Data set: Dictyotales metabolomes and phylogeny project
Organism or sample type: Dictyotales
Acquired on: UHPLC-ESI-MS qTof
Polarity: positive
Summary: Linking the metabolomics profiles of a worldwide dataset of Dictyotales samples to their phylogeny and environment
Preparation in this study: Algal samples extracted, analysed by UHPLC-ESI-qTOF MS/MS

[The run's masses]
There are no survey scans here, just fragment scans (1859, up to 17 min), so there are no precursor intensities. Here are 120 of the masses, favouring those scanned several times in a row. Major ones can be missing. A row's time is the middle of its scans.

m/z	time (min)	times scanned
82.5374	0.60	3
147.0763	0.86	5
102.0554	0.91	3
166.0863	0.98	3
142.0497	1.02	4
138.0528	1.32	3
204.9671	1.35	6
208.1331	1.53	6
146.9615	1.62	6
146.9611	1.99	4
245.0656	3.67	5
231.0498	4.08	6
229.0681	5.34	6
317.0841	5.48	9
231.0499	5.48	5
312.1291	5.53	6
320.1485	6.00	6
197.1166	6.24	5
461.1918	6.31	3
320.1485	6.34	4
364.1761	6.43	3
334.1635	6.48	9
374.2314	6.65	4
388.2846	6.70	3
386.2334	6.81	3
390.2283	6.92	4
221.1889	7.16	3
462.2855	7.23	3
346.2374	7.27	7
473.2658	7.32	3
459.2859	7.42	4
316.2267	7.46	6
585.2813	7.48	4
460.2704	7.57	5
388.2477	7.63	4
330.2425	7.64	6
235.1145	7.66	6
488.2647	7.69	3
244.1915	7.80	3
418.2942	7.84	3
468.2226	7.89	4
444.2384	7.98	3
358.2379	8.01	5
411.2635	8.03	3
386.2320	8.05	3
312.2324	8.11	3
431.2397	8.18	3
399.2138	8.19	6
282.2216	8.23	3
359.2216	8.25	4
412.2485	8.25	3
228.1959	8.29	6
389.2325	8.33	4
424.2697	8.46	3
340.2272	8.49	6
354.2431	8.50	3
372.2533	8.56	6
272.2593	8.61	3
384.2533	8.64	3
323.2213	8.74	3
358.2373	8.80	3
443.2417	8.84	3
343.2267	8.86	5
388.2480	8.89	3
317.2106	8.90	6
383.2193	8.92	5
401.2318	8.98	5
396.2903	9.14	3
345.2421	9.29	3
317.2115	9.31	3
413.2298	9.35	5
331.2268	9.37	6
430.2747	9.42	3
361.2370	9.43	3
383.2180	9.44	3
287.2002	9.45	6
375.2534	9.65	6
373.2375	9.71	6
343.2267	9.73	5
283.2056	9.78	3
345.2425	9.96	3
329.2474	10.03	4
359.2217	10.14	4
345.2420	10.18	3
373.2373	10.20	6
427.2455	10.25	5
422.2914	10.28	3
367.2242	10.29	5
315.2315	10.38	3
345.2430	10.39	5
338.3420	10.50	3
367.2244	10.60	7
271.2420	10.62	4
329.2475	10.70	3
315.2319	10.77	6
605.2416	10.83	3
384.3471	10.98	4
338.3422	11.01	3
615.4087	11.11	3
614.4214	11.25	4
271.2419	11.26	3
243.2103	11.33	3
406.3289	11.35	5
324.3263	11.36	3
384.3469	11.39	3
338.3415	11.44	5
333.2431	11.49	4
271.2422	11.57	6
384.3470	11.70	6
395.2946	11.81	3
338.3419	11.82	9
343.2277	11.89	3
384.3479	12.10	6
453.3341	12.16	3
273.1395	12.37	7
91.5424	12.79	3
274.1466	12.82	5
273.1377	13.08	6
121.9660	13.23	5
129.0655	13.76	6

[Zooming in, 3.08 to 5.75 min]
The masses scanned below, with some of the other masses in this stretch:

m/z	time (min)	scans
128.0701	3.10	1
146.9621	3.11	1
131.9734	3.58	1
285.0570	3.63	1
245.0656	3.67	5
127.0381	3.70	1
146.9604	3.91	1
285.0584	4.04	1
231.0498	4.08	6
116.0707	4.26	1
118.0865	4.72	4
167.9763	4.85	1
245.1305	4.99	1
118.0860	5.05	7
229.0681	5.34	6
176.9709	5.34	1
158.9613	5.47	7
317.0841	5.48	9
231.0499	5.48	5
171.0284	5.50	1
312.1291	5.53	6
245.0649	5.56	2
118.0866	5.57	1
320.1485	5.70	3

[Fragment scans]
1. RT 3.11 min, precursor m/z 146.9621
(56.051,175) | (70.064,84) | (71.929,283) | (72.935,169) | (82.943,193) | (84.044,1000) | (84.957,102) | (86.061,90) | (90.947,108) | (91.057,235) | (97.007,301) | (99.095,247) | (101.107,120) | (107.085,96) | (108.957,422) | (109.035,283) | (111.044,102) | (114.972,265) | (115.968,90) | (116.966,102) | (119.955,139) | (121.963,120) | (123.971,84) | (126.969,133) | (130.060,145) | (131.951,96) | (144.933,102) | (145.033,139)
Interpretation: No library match. No formula scored well. Precursor loses C2H5NO2 to 71.929.

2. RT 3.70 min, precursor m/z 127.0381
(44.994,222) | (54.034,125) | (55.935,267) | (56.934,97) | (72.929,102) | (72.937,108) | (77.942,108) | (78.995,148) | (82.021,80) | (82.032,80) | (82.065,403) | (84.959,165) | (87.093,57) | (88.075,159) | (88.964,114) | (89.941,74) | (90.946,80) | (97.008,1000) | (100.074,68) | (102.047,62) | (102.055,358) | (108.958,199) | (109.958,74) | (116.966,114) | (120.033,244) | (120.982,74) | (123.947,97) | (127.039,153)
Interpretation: Ion formula probably C6H7O3+. The call may need more than this one scan. Some main peaks are unassigned, so the spectrum may be mixed.

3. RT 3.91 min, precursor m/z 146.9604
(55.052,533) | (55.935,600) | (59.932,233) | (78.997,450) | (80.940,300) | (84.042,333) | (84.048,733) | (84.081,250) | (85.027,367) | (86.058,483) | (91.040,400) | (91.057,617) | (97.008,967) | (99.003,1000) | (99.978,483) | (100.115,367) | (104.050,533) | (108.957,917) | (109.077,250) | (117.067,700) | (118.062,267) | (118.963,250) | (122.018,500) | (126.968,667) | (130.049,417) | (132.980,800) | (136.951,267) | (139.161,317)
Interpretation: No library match. No formula scored well.

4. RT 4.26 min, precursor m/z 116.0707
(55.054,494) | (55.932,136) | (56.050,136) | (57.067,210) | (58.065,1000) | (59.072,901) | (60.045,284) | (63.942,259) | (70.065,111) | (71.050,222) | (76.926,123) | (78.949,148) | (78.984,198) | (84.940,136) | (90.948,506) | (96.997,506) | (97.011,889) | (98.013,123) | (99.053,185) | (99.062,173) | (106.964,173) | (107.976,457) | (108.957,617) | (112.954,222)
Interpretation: Composition C5H10NO2+; not identified further. Some main peaks are unassigned, so the spectrum may be mixed.

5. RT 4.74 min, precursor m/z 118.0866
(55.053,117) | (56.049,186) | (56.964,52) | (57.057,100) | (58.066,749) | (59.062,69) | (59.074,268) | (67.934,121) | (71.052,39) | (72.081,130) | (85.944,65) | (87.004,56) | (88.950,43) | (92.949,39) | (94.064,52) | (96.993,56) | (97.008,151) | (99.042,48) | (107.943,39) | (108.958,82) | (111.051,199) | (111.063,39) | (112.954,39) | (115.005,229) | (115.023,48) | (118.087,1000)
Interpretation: Composition C5H12NO2+; not identified further.
Annotated peaks:
- 118.087 = C5H12NO2+ precursor
- 72.081 = C4H10N+ (loss of CH2O2)
- 58.066 = C3H8N+ (loss of C2H4O2)
- 56.049 = C3H6N+ (loss of C2H6O2)
- 55.053 = C4H7+ (loss of CH5NO2)

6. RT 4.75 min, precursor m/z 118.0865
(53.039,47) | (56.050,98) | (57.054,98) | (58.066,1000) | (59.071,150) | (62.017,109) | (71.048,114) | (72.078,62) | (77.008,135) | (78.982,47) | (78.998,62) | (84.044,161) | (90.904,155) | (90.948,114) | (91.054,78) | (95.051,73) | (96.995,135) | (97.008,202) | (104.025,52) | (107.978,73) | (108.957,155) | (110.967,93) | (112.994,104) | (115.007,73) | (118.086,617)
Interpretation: Composition C5H12NO2+; not identified further.
Annotated peaks:
- 118.086 = C5H12NO2+ precursor
- 84.044 = C4H6NO+
- 71.048 = C4H7O+ (loss of CH5NO)
- 58.066 = C3H8N+ (loss of C2H4O2)
- 53.039 = C4H5+

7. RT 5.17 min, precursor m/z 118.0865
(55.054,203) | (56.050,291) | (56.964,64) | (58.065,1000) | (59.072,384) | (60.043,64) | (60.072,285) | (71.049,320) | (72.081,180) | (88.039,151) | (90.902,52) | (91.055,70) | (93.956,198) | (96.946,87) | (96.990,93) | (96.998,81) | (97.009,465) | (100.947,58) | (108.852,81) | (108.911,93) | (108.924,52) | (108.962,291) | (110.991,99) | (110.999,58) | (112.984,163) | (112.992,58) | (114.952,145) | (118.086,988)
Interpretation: Composition C5H12NO2+; not identified further.
Annotated peaks:
- 118.086 = C5H12NO2+ precursor
- 88.039 = C3H6NO2+ (loss of C2H6)
- 72.081 = C4H10N+ (loss of CH2O2)
- 71.049 = C4H7O+ (loss of CH5NO)
- 58.065 = C3H8N+ (loss of C2H4O2)
- 56.050 = C3H6N+ (loss of C2H6O2)
- 55.054 = C4H7+ (loss of CH5NO2)

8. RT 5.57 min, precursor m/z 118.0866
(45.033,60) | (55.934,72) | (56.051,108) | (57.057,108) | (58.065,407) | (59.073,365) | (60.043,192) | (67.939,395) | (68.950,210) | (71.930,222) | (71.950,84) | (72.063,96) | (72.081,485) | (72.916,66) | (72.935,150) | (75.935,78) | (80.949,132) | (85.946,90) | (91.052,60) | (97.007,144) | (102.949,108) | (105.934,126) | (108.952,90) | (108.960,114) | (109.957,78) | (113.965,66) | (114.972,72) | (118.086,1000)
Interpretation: Ion formula probably C5H12NO2+.

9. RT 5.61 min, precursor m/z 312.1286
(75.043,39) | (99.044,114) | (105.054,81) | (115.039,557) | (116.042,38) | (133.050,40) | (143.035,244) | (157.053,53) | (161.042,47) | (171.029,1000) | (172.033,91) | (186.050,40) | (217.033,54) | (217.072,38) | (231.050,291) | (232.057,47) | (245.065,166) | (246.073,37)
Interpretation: Ion formula probably C11H22NO9+.
Annotated peaks:
- 245.065 = C10H13O7+
- 231.050 = C9H11O7+
- 217.033 = C8H9O7+
- 171.029 = C7H7O5+
- 133.050 = C5H9O4+
- 115.039 = C5H7O3+
- 105.054 = C4H9O3+
- 99.044 = C5H7O2+
Possible structures for C11H18O9 [M+NH4]+ (probability):
- COC(=O)C(OC)(OC)C1OC(=O)C(OC)(OC)C1O: 0.26
- not listed: 0.74

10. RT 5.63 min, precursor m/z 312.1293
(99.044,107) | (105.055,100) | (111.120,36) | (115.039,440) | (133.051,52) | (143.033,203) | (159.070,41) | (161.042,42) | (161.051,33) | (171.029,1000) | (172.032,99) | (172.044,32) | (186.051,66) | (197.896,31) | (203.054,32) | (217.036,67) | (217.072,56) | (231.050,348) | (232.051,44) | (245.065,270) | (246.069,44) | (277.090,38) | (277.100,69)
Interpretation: Ion formula probably C11H22NO9+.
Annotated peaks:
- 245.065 = C10H13O7+
- 231.050 = C9H11O7+
- 217.072 = C9H13O6+
- 171.029 = C7H7O5+
- 143.033 = C6H7O4+
- 115.039 = C5H7O3+
- 105.055 = C4H9O3+
- 99.044 = C5H7O2+
Possible structures for C11H18O9 [M+NH4]+ (probability):
- COC(=O)C(OC)(OC)C1OC(=O)C(OC)(OC)C1O: 0.26
- not listed: 0.74

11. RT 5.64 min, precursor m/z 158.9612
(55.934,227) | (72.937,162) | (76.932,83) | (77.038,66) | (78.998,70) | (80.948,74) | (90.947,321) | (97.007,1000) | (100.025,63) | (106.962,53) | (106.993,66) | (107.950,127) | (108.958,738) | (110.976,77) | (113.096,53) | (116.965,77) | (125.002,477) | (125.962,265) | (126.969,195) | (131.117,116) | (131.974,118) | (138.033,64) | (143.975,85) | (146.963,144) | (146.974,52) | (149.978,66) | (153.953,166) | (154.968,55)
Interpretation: Reads as inorganic or metal-containing ion.

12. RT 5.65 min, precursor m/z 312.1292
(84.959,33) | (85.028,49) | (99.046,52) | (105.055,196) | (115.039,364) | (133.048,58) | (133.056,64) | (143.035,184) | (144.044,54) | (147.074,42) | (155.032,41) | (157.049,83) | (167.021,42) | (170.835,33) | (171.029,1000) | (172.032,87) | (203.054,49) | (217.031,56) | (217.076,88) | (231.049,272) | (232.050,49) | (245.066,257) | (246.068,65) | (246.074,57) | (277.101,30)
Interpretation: Ion formula probably C11H22NO9+.
Annotated peaks:
- 245.066 = C10H13O7+
- 231.049 = C9H11O7+
- 171.029 = C7H7O5+
- 157.049 = C7H9O4+
- 115.039 = C5H7O3+
- 105.055 = C4H9O3+
- 85.028 = C4H5O2+
Possible structures for C11H18O9 [M+NH4]+ (probability):
- COC(=O)C(OC)(OC)C1OC(=O)C(OC)(OC)C1O: 0.26
- not listed: 0.74

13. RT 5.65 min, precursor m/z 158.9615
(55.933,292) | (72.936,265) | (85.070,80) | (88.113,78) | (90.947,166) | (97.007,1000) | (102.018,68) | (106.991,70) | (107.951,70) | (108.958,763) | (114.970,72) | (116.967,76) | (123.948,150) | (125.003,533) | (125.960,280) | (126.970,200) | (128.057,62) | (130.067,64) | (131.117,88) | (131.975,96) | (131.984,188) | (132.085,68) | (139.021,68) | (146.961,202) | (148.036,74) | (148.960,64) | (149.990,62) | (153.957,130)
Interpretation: Reads as salt cluster ion.

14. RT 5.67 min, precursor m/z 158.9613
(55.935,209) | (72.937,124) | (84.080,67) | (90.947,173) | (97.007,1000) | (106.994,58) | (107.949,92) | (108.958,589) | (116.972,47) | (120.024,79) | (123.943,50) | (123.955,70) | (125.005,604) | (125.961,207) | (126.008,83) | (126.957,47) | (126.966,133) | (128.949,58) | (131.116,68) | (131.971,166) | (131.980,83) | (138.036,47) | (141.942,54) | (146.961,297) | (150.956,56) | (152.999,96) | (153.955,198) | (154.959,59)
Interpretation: Reads as salt cluster ion.

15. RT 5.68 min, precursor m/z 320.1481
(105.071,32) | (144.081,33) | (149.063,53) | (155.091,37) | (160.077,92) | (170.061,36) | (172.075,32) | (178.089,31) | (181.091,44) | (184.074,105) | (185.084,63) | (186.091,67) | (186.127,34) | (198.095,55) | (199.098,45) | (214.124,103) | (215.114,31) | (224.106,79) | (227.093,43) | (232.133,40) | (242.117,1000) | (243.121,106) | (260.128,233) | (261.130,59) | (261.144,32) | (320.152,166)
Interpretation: Ion C17H22NO5+, likely [M+H]+ of C17H21NO5; structure open.
Annotated peaks:
- 320.152 = C17H22NO5+ precursor
- 260.128 = C15H18NO3+ (loss of C2H4O2)
- 242.117 = C15H16NO2+ (loss of C2H6O3)
- 232.133 = C14H18NO2+ (loss of C3H4O3)
- 224.106 = C15H14NO+
- 214.124 = C14H16NO+
- 186.091 = C12H12NO+

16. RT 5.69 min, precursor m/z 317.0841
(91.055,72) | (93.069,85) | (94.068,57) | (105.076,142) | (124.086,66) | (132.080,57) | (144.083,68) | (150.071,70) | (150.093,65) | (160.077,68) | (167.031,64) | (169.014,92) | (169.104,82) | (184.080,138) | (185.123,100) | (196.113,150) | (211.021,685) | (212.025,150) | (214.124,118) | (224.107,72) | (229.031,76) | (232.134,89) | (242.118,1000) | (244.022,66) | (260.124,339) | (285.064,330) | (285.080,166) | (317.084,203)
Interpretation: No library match. No formula scored well. Fragments with one fitting formula: 93.069 C7H9+, 91.055 C7H7+.

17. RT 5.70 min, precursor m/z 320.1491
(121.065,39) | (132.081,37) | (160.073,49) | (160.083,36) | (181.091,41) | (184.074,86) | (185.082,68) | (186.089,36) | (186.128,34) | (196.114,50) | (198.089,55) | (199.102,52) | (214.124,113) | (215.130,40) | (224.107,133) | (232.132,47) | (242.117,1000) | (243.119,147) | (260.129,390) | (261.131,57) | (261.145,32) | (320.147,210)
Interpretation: Ion C17H22NO5+, likely [M+H]+ of C17H21NO5; structure open.
Annotated peaks:
- 320.147 = C17H22NO5+ precursor
- 260.129 = C15H18NO3+ (loss of C2H4O2)
- 242.117 = C15H16NO2+ (loss of C2H6O3)
- 224.107 = C15H14NO+
- 185.082 = C9H13O4+

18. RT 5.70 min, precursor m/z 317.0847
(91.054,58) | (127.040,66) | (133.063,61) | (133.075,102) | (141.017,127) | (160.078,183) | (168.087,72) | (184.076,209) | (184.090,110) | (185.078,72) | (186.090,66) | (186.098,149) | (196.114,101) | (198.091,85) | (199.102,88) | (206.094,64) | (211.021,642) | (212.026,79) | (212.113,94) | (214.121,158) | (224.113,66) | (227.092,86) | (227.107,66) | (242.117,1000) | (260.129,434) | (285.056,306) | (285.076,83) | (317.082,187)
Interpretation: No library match. No formula scored well. Fragments with one fitting formula: 133.075 C8H9N2+, 127.040 C6H7O3+, 91.054 C7H7+.

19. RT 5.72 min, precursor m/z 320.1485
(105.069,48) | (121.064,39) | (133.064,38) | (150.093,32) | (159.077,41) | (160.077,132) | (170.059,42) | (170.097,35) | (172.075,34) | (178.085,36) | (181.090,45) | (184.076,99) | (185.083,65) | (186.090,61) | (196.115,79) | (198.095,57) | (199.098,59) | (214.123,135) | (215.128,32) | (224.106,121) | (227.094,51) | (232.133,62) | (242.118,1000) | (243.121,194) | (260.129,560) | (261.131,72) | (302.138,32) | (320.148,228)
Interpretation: Ion C17H22NO5+, likely [M+H]+ of C17H21NO5; structure open.
Annotated peaks:
- 320.148 = C17H22NO5+ precursor
- 260.129 = C15H18NO3+ (loss of C2H4O2)
- 242.118 = C15H16NO2+ (loss of C2H6O3)
- 232.133 = C14H18NO2+ (loss of C3H4O3)
- 224.106 = C15H14NO+
- 214.123 = C14H16NO+
- 184.076 = C12H10NO+
- 160.077 = C10H10NO+
- 105.069 = C8H9+

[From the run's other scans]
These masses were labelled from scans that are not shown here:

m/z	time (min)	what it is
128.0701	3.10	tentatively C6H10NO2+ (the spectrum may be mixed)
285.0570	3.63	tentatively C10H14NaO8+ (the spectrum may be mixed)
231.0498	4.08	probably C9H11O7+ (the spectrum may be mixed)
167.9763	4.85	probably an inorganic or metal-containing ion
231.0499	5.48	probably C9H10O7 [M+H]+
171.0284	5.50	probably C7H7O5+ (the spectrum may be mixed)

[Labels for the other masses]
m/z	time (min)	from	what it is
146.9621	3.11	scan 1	not assigned
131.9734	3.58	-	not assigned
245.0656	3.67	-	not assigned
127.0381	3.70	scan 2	tentatively C6H7O3+ (the spectrum may be mixed)
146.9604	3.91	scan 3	not assigned
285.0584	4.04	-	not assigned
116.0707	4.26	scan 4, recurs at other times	probably C5H10NO2+ (the spectrum may be mixed) (perhaps background, or a peak's tail)
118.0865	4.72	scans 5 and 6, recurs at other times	C5H12NO2+ (perhaps background, or a peak's tail)
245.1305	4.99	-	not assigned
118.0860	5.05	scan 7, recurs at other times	C5H12NO2+ (perhaps background, or a peak's tail)
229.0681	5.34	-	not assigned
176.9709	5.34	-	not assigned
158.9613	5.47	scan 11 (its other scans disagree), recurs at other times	probably an inorganic or metal-containing ion (perhaps background, or a peak's tail)
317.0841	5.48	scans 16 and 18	not assigned
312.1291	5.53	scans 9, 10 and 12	tentatively C11H22NO9+
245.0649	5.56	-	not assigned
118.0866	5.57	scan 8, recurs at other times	tentatively C5H12NO2+ (perhaps background, or a peak's tail)
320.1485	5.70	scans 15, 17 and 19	probably C17H21NO5 [M+H]+